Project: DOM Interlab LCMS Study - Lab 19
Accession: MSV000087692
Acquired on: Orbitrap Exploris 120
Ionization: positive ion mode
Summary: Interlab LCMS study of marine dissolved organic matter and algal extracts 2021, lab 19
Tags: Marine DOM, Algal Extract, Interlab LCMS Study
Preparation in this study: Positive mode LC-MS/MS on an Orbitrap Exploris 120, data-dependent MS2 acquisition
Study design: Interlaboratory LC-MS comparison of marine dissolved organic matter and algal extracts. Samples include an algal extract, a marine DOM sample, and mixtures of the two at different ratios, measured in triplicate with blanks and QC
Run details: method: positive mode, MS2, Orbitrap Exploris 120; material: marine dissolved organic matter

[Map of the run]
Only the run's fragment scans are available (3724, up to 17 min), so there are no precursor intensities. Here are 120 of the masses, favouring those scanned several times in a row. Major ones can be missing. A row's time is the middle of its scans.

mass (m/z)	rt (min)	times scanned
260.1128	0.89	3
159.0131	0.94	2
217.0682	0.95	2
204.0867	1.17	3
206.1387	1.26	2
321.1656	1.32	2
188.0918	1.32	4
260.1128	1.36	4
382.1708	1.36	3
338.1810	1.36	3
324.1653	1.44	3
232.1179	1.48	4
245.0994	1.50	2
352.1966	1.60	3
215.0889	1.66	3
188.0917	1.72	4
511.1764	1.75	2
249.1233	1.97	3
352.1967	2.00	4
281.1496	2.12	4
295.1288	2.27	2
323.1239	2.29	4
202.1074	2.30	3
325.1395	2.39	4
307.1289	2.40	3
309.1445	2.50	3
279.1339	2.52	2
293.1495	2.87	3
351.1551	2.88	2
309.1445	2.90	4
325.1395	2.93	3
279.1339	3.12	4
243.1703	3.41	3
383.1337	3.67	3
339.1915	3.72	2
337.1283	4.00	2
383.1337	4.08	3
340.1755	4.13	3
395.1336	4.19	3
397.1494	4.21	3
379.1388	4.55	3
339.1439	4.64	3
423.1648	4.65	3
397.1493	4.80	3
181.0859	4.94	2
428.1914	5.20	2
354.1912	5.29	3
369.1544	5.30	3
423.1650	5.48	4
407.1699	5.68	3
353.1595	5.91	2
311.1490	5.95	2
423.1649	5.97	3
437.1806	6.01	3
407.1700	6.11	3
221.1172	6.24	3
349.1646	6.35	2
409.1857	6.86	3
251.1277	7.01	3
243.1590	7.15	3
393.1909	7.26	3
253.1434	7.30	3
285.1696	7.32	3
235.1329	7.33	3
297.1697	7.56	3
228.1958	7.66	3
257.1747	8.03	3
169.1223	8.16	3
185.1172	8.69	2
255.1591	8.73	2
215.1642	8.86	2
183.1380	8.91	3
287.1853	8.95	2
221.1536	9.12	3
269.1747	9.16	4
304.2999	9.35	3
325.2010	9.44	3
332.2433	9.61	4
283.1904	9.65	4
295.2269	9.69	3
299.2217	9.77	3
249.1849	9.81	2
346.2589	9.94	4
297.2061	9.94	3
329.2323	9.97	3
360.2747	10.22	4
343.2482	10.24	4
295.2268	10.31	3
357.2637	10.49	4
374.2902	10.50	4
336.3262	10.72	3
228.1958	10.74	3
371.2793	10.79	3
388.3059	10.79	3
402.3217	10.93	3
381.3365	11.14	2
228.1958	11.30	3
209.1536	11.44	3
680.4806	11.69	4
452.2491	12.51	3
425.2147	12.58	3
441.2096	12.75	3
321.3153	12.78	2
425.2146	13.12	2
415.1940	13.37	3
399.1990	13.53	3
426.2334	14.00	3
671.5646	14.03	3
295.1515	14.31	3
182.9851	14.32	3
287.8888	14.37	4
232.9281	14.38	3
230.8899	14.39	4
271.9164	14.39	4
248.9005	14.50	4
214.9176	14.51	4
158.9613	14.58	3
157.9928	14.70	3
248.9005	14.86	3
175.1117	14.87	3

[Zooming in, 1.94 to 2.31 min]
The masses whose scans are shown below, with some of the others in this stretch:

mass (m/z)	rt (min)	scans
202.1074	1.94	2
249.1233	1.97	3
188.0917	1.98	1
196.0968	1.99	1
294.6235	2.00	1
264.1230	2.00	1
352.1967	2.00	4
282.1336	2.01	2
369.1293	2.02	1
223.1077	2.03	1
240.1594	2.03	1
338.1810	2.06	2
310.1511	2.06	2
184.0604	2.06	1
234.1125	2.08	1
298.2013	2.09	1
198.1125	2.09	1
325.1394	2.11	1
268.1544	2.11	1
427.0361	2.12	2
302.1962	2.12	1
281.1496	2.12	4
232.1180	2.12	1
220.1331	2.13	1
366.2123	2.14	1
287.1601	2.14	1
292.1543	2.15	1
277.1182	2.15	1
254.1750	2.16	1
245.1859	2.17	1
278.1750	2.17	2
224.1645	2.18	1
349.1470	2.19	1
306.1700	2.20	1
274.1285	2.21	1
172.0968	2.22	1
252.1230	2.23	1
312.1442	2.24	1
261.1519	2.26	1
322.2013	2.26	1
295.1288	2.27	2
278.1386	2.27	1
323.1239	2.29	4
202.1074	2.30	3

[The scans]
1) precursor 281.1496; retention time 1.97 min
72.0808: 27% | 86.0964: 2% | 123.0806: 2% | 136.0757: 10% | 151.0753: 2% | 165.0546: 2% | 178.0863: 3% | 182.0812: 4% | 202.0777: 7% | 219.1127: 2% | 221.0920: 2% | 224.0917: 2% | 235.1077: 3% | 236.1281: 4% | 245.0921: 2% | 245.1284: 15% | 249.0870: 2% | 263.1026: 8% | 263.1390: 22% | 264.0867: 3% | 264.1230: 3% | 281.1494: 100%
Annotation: Tentatively Val-Tyr, CC(C)C(N)C(=O)NC(Cc1ccc(O)cc1)C(=O)O or a related isomer (C14H20N2O4, [M+H]+). Estimated probability 0.50. Class: Carboxylic acids and derivatives.
Fragment ions:
281.1494 C14H21N2O4+ (precursor)
264.1230 C14H18NO4+ (loss of NH3)
263.1390 C14H19N2O3+ (loss of H2O)
245.1284 C14H17N2O2+ (loss of 2 H2O)
236.1281 C13H18NO3+ (loss of CH3NO)
235.1077 C12H15N2O3+ (loss of C2H6O)
224.0917 C11H14NO4+ (loss of C3H7N)
221.0920 C11H13N2O3+ (loss of C3H8O)
219.1127 C12H15N2O2+ (loss of C2H6O2)
182.0812 C9H12NO3+ (loss of C5H9NO)
178.0863 C10H12NO2+
165.0546 C9H9O3+
151.0753 C9H11O2+
136.0757 C8H10NO+
86.0964 C5H12N+
72.0808 C4H10N+

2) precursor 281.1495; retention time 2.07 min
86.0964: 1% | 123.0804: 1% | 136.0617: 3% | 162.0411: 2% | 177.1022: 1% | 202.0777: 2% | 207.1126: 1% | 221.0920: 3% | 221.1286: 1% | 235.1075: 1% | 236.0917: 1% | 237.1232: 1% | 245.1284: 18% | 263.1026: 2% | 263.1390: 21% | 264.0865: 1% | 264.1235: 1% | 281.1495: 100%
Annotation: Ion formula C14H21N2O4+; adduct and structure open. A better scan would help confirm this. Estimated probability 0.95.
Fragment ions:
281.1495 C14H21N2O4+ (precursor)
263.1390 C14H19N2O3+ (loss of H2O)
245.1284 C14H17N2O2+ (loss of 2 H2O)
237.1232 C12H17N2O3+ (loss of C2H4O)
236.0917 C12H14NO4+ (loss of C2H7N)
235.1075 C12H15N2O3+ (loss of C2H6O)
221.1286 C12H17N2O2+ (loss of C2H4O2)
221.0920 C11H13N2O3+ (loss of C3H8O)
86.0964 C5H12N+

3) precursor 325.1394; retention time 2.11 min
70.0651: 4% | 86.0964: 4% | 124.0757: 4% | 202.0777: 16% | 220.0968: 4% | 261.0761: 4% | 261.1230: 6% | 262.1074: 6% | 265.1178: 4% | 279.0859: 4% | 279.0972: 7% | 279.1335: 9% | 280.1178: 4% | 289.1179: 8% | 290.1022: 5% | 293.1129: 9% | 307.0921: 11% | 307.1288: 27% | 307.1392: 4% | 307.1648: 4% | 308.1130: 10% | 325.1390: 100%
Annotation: Ion C15H21N2O6+, likely [M+H]+ of C15H20N2O6; structure open. Estimated probability 0.90. Class: Carboxylic acids and derivatives. A better scan would help confirm this.
Fragment ions:
325.1390 C15H21N2O6+ (precursor)
308.1130 C15H18NO6+ (loss of NH3)
307.1288 C15H19N2O5+ (loss of H2O)
293.1129 C14H17N2O5+ (loss of CH4O)
290.1022 C15H16NO5+ (loss of H2O + NH3)
289.1179 C15H17N2O4+ (loss of 2 H2O)
280.1178 C14H18NO5+ (loss of CH3NO)
279.1335 C14H19N2O4+ (loss of CH2O2)
279.0972 C13H15N2O5+ (loss of C2H6O)
279.0859 C14H15O6+ (loss of CH6N2)
265.1178 C13H17N2O4+ (loss of C2H4O2)
262.1074 C14H16NO4+ (loss of CH5NO2)
261.1230 C14H17N2O3+ (loss of CH2O2 + H2O)
261.0761 C14H13O5+
220.0968 C12H14NO3+
124.0757 C7H10NO+
86.0964 C5H12N+
70.0651 C4H8N+

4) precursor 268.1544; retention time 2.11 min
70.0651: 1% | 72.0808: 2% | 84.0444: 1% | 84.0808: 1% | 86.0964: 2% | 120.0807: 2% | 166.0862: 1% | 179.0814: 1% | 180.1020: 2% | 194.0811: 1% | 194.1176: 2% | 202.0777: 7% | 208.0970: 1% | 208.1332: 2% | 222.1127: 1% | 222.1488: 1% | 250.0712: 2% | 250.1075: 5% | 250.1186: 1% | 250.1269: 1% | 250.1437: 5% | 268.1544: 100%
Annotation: Ion formula probably C14H22NO4+. Estimated probability 0.59.
Fragment ions:
268.1544 C14H22NO4+ (precursor)
250.1437 C14H20NO3+ (loss of H2O)
222.1488 C13H20NO2+ (loss of CH2O2)
222.1127 C12H16NO3+ (loss of C2H6O)
208.1332 C12H18NO2+ (loss of C2H4O2)
208.0970 C11H14NO3+ (loss of C3H8O)
194.1176 C11H16NO2+ (loss of C3H6O2)
194.0811 C10H12NO3+ (loss of C4H10O)
180.1020 C10H14NO2+ (loss of C4H8O2)
166.0862 C9H12NO2+
120.0807 C8H10N+
86.0964 C5H12N+
84.0808 C5H10N+
84.0444 C4H6NO+
72.0808 C4H10N+
70.0651 C4H8N+

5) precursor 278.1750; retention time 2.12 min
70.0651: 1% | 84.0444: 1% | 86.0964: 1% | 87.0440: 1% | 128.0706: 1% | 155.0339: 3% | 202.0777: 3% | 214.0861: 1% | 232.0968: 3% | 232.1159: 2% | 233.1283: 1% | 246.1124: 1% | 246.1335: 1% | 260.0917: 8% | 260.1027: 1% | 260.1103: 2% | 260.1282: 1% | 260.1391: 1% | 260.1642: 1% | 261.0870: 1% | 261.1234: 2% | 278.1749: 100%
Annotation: Ion formula probably C16H24NO3+. A better scan would help confirm this.

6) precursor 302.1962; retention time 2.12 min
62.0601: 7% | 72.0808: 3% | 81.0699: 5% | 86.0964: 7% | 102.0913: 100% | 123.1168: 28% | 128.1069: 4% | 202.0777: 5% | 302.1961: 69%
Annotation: [M+H]+ of C15H27NO5; best candidate, uncertain: CC1(C)CC(OC(=O)CCC(=O)O)CC(C)(C)N1CCO. Estimated probability 0.64.
Ranked candidates for C15H27NO5 [M+H]+:
CC1(C)CC(OC(=O)CCC(=O)O)CC(C)(C)N1CCO, p=64%
CC1(C)CC(O)CC(C)(C)N1CCOC(=O)CCC(=O)O, p=5%
CCON1C(C)(C)CC(OC(=O)CCC(=O)O)CC1(C)C, p=4%
CC(O)N1C(C)(C)CC(OC(=O)CCC(=O)O)CC1(C)C, p=3%
other, p=24%
Fragment ions:
302.1961 C15H28NO5+ (precursor)
123.1168 C9H15+
102.0913 C5H12NO+
86.0964 C5H12N+
81.0699 C6H9+
62.0601 C2H8NO+

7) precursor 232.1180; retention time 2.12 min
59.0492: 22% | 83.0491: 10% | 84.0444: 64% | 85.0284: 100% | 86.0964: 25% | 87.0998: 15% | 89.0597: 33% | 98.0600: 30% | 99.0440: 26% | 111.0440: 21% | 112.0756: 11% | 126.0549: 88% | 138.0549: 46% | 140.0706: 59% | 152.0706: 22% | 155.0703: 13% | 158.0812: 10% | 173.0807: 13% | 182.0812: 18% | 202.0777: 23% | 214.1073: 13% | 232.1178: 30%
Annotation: Ion formula C10H18NO5+; adduct and structure open. Estimated probability 0.99.
Fragment ions:
232.1178 C10H18NO5+ (precursor)
214.1073 C10H16NO4+ (loss of H2O)
182.0812 C9H12NO3+
173.0807 C8H13O4+ (loss of C2H5NO)
158.0812 C7H12NO3+ (loss of C3H6O2)
155.0703 C8H11O3+ (loss of C2H7NO2)
152.0706 C8H10NO2+
140.0706 C7H10NO2+ (loss of C3H8O3)
138.0549 C7H8NO2+
126.0549 C6H8NO2+
112.0756 C6H10NO+
111.0440 C6H7O2+
99.0440 C5H7O2+
98.0600 C5H8NO+
89.0597 C4H9O2+
86.0964 C5H12N+
85.0284 C4H5O2+
84.0444 C4H6NO+
83.0491 C5H7O+
59.0492 C3H7O+

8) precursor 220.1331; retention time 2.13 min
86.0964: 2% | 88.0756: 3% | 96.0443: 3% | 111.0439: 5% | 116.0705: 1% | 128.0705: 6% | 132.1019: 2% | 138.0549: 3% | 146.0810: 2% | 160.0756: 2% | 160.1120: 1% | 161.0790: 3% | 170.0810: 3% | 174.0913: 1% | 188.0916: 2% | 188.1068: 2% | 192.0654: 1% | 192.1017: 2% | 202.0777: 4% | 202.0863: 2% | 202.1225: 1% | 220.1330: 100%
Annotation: Ion formula C13H18NO2+; adduct and structure open. Estimated probability 0.99.
Fragment ions:
220.1330 C13H18NO2+ (precursor)
202.1225 C13H16NO+ (loss of H2O)
192.1017 C11H14NO2+ (loss of C2H4)
188.1068 C12H14NO+ (loss of CH4O)
174.0913 C11H12NO+ (loss of C2H6O)
160.1120 C11H14N+ (loss of C2H4O2)
160.0756 C10H10NO+ (loss of C3H8O)
138.0549 C7H8NO2+ (loss of C6H10)
132.1019 C6H14NO2+ (loss of C7H4)
128.0705 C6H10NO2+ (loss of C7H8)
116.0705 C5H10NO2+
111.0439 C6H7O2+
96.0443 C5H6NO+
88.0756 C4H10NO+
86.0964 C5H12N+

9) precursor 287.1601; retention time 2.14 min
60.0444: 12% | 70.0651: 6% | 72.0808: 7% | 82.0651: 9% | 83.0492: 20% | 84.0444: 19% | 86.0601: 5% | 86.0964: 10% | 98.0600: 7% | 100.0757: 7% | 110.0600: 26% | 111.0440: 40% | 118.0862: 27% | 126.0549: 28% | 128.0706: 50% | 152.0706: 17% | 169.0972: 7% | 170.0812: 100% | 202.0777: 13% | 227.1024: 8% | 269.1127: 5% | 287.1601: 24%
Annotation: Ion formula C13H23N2O5+; adduct and structure open. Estimated probability 0.98.
Fragment ions:
287.1601 C13H23N2O5+ (precursor)
227.1024 C10H15N2O4+ (loss of C3H8O)
170.0812 C8H12NO3+
169.0972 C8H13N2O2+
152.0706 C8H10NO2+
128.0706 C6H10NO2+
126.0549 C6H8NO2+
118.0862 C5H12NO2+
111.0440 C6H7O2+
110.0600 C6H8NO+
100.0757 C5H10NO+
98.0600 C5H8NO+
86.0964 C5H12N+
86.0601 C4H8NO+
84.0444 C4H6NO+
83.0492 C5H7O+
82.0651 C5H8N+
72.0808 C4H10N+
70.0651 C4H8N+
60.0444 C2H6NO+

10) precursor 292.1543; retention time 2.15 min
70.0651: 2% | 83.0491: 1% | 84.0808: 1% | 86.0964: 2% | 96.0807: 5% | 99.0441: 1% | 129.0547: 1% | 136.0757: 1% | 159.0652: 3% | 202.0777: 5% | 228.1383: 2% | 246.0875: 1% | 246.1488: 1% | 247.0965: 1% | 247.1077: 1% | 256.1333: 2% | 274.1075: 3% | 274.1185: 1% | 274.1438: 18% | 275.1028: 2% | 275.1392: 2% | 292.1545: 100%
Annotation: Ion formula C16H22NO4+; adduct and structure open. Estimated probability 0.99.
Fragment ions:
292.1545 C16H22NO4+ (precursor)
274.1438 C16H20NO3+ (loss of H2O)
256.1333 C16H18NO2+ (loss of 2 H2O)
247.0965 C14H15O4+ (loss of C2H7N)
246.1488 C15H20NO2+ (loss of CH2O2)
228.1383 C15H18NO+ (loss of CH2O2 + H2O)
159.0652 C7H11O4+
136.0757 C8H10NO+
129.0547 C6H9O3+
99.0441 C5H7O2+
96.0807 C6H10N+
86.0964 C5H12N+
84.0808 C5H10N+
83.0491 C5H7O+
70.0651 C4H8N+

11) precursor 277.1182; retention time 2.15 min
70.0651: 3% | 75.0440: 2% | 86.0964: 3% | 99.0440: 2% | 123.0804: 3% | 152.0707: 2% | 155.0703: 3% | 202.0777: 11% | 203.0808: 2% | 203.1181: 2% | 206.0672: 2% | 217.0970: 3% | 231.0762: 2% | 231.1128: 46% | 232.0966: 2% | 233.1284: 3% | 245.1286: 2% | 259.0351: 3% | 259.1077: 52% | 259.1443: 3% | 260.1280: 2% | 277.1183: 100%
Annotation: Ion formula C14H17N2O4+; adduct and structure open. Estimated probability 1.00.
Fragment ions:
277.1183 C14H17N2O4+ (precursor)
259.1077 C14H15N2O3+ (loss of H2O)
233.1284 C13H17N2O2+ (loss of CO2)
232.0966 C13H14NO3+ (loss of CH3NO)
231.1128 C13H15N2O2+ (loss of CH2O2)
231.0762 C12H11N2O3+ (loss of C2H6O)
217.0970 C12H13N2O2+ (loss of C2H4O2)
203.1181 C12H15N2O+ (loss of C2H2O3)
155.0703 C8H11O3+
86.0964 C5H12N+
75.0440 C3H7O2+
70.0651 C4H8N+

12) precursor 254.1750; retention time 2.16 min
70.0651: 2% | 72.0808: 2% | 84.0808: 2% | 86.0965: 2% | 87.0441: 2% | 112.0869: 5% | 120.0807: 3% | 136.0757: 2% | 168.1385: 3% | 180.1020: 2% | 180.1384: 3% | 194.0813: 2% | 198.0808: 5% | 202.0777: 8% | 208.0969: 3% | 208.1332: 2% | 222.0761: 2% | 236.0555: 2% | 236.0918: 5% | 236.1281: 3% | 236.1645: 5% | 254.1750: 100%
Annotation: Ion formula probably C14H24NO3+.

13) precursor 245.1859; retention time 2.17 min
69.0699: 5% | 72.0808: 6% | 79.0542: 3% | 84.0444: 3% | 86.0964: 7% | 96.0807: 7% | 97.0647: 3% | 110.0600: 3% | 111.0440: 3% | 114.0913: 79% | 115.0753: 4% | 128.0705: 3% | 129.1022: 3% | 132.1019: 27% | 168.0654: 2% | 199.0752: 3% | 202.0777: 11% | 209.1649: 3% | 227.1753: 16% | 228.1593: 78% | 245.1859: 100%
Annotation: Likely N-(6-aminohexanoyl)-6-aminohexanoic acid, NCCCCCC(=O)NCCCCCC(=O)O (C12H24N2O3, [M+H]+). Estimated probability 0.72. Class: Fatty Acyls.
Ranked candidates for C12H24N2O3 [M+H]+:
N-(6-aminohexanoyl)-6-aminohexanoic acid, NCCCCCC(=O)NCCCCCC(=O)O, p=72%
other, p=28%
Fragment ions:
245.1859 C12H25N2O3+ (precursor)
228.1593 C12H22NO3+ (loss of NH3)
227.1753 C12H23N2O2+ (loss of H2O)
132.1019 C6H14NO2+ from *NCCCCCC(=O)O
115.0753 C6H11O2+ from *CCCCCC(=O)O
114.0913 C6H12NO+ from *C(=O)CCCCCN
97.0647 C6H9O+
96.0807 C6H10N+
86.0964 C5H12N+ from *CCCCCN
84.0444 C4H6NO+
72.0808 C4H10N+ from *CCCCN
69.0699 C5H9+

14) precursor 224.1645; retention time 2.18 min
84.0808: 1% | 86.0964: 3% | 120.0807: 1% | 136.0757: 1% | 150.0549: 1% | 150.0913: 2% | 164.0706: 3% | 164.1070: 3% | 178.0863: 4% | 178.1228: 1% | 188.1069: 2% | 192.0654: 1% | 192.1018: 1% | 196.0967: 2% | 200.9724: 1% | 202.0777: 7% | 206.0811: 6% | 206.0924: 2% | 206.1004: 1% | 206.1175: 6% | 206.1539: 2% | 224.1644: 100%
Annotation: Ion formula probably C13H22NO2+. This spectrum alone may not be enough to confirm it.

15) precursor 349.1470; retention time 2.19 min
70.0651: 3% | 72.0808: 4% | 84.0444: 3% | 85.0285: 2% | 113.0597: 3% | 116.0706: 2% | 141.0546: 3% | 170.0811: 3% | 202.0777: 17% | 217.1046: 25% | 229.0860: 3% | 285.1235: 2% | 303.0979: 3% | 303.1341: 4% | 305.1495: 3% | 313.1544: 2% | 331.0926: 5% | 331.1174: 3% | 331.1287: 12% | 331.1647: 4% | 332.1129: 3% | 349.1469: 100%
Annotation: Neutral losses: C5H8O4 to 217.1046. Fragments with one fitting formula: 170.0811 C8H12NO3+, 141.0546 C7H9O3+, 116.0706 C5H10NO2+, 113.0597 C6H9O2+, 85.0285 C4H5O2+, 84.0444 C4H6NO+, 72.0808 C4H10N+, 70.0651 C4H8N+.

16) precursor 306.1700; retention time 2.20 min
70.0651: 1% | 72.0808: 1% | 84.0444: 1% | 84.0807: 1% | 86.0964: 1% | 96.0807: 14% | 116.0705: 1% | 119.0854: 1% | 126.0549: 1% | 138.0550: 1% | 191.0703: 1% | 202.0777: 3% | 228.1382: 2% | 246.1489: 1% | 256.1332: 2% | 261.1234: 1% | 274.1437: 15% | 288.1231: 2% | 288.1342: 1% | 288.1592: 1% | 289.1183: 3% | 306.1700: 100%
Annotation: Ion C17H24NO4+, likely [M+H]+ of C17H23NO4; structure open. Estimated probability 0.76.
Ranked candidates for C17H23NO4 [M+H]+:
COC1CC=C2CCN3CCCC4(O)COC(=O)C=C4C23C1, p=18%
other, p=82%
Fragment ions:
306.1700 C17H24NO4+ (precursor)
288.1592 C17H22NO3+ (loss of H2O)
274.1437 C16H20NO3+ (loss of CH4O)
256.1332 C16H18NO2+
246.1489 C15H20NO2+ (loss of C2H4O2)
228.1382 C15H18NO+ (loss of C2H6O3)
191.0703 C11H11O3+
138.0550 C7H8NO2+
126.0549 C6H8NO2+
119.0854 C9H11+
116.0705 C5H10NO2+
96.0807 C6H10N+
86.0964 C5H12N+
84.0807 C5H10N+
84.0444 C4H6NO+
72.0808 C4H10N+
70.0651 C4H8N+

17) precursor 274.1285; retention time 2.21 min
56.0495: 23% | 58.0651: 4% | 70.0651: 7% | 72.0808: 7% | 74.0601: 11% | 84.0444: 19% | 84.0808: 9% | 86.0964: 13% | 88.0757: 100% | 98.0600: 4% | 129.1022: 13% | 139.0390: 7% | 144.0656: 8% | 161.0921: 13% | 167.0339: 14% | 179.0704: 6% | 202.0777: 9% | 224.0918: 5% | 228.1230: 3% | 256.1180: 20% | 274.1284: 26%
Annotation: Ion formula C12H20NO6+; adduct and structure open. Estimated probability 0.99.
Fragment ions:
274.1284 C12H20NO6+ (precursor)
256.1180 C12H18NO5+ (loss of H2O)
224.0918 C11H14NO4+
179.0704 C10H11O3+
144.0656 C6H10NO3+
139.0390 C7H7O3+
88.0757 C4H10NO+
86.0964 C5H12N+
84.0808 C5H10N+
84.0444 C4H6NO+
74.0601 C3H8NO+
72.0808 C4H10N+
70.0651 C4H8N+
56.0495 C3H6N+

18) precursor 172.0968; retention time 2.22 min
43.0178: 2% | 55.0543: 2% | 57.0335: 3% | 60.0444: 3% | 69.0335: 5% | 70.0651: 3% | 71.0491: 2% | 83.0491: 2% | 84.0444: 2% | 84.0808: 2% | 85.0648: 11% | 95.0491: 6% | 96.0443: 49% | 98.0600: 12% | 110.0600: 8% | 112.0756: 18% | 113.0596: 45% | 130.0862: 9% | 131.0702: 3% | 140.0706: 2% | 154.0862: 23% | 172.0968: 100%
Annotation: Ion formula C8H14NO3+; adduct and structure open. Estimated probability 0.99.
Fragment ions:
172.0968 C8H14NO3+ (precursor)
154.0862 C8H12NO2+ (loss of H2O)
131.0702 C6H11O3+ (loss of C2H3N)
130.0862 C6H12NO2+ (loss of C2H2O)
113.0596 C6H9O2+ (loss of C2H5NO)
112.0756 C6H10NO+ (loss of C2H4O2)
110.0600 C6H8NO+ (loss of C2H6O2)
98.0600 C5H8NO+ (loss of C3H6O2)
96.0443 C5H6NO+ (loss of C3H8O2)
95.0491 C6H7O+ (loss of C2H7NO2)
85.0648 C5H9O+ (loss of C3H5NO2)
84.0808 C5H10N+ (loss of C3H4O3)
84.0444 C4H6NO+ (loss of C4H8O2)
83.0491 C5H7O+ (loss of C3H7NO2)
71.0491 C4H7O+
70.0651 C4H8N+
69.0335 C4H5O+
60.0444 C2H6NO+
57.0335 C3H5O+
55.0543 C4H7+
43.0178 C2H3O+

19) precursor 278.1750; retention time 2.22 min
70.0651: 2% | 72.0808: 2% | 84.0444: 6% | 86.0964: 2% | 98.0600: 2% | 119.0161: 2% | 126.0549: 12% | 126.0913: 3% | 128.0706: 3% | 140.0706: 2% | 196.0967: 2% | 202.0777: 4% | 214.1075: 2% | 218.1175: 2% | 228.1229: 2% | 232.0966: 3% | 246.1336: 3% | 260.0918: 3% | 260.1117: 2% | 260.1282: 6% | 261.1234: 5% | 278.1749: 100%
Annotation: Ion formula probably C16H24NO3+. Estimated probability 0.82.
Fragment ions:
278.1749 C16H24NO3+ (precursor)
218.1175 C13H16NO2+ (loss of C3H8O)
196.0967 C10H14NO3+ (loss of C6H10)
140.0706 C7H10NO2+
128.0706 C6H10NO2+
126.0913 C7H12NO+
126.0549 C6H8NO2+
98.0600 C5H8NO+
86.0964 C5H12N+
84.0444 C4H6NO+
72.0808 C4H10N+
70.0651 C4H8N+

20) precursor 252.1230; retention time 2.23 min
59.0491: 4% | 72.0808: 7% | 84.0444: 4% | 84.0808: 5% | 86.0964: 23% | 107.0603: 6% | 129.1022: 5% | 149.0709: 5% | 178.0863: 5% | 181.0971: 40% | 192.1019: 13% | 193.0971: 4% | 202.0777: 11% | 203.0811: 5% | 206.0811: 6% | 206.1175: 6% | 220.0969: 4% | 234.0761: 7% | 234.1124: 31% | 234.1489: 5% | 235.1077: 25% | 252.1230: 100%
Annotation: Ion C13H18NO4+, likely [M+H]+ of C13H17NO4; structure open.

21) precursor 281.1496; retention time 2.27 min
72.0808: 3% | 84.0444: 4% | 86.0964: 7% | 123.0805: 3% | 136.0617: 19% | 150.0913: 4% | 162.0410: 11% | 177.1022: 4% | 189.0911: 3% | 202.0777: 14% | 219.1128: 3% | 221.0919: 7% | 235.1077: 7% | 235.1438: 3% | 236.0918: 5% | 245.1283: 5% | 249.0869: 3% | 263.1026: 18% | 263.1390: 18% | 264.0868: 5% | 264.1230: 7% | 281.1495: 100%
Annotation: Ion formula C14H21N2O4+; adduct and structure open. A better scan would help confirm this. Estimated probability 0.94.
Ranked candidates for C14H20N2O4 [M+H]+:
1,2-bis(7-oxoazepan-2-yl)ethane-1,2-dione, O=C1CCCCC(C(=O)C(=O)C2CCCCC(=O)N2)N1, p=12%
2-(5-aminopentanoylamino)-3-(4-hydroxyphenyl)propanoic acid, NCCCCC(=O)NC(Cc1ccc(O)cc1)C(=O)O, p=4%
CCC(C)C(N=Cc1c(CO)cnc(C)c1O)C(=O)O, p=3%
other, p=81%
Fragment ions:
281.1495 C14H21N2O4+ (precursor)
264.1230 C14H18NO4+ (loss of NH3)
263.1390 C14H19N2O3+ (loss of H2O)
245.1283 C14H17N2O2+ (loss of 2 H2O)
236.0918 C12H14NO4+ (loss of C2H7N)
235.1438 C13H19N2O2+ (loss of CH2O2)
235.1077 C12H15N2O3+ (loss of C2H6O)
221.0919 C11H13N2O3+ (loss of C3H8O)
219.1128 C12H15N2O2+ (loss of C2H6O2)
189.0911 C12H13O2+ (loss of C2H8N2O2)
177.1022 C10H13N2O+
150.0913 C9H12NO+
86.0964 C5H12N+
84.0444 C4H6NO+
72.0808 C4H10N+

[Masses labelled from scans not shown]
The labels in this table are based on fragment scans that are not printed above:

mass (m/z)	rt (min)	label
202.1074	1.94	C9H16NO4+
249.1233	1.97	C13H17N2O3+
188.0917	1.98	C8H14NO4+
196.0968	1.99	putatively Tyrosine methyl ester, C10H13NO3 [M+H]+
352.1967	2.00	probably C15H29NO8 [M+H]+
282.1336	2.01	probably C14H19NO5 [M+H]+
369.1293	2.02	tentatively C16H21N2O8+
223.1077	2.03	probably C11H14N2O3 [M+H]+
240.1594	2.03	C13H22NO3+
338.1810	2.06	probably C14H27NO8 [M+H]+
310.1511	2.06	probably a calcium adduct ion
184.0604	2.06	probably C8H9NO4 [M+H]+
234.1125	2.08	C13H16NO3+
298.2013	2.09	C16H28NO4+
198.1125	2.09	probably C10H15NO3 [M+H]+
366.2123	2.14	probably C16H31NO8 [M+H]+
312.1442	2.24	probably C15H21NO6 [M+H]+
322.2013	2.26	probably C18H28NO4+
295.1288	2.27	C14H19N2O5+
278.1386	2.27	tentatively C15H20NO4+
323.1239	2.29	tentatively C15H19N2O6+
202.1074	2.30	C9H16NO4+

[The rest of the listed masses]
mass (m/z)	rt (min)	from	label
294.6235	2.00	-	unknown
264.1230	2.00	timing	probably [M+H-H2O]+ of the molecule that gives 282.1336 (C14H19NO5)
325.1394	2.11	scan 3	probably C15H20N2O6 [M+H]+
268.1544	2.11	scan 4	tentatively C14H22NO4+
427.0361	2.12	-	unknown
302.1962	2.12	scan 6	tentatively CC1(C)CC(OC(=O)CCC(=O)O)CC(C)(C)N1CCO, C15H27NO5 [M+H]+, usually a lab contaminant
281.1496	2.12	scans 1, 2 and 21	tentatively Val-Tyr or an isomer, C14H20N2O4 [M+H]+
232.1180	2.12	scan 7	C10H18NO5+
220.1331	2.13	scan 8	C13H18NO2+
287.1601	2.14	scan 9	C13H23N2O5+
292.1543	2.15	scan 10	C16H22NO4+
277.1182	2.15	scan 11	C14H17N2O4+
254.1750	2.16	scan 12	tentatively C14H24NO3+
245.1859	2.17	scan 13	likely N-(6-aminohexanoyl)-6-aminohexanoic acid, C12H24N2O3 [M+H]+, usually a lab contaminant
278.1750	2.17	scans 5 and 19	tentatively C16H24NO3+
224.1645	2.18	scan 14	tentatively C13H22NO2+
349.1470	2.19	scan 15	unknown
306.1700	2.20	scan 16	probably C17H23NO4 [M+H]+
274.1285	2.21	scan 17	C12H20NO6+
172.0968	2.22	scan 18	C8H14NO3+
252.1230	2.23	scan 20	probably C13H17NO4 [M+H]+
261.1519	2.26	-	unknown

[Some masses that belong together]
- At 2.01 min, 2 masses probably come from one molecule, C14H19NO5: 282.1336 [M+H]+ and 264.1230 [M+H-H2O]+.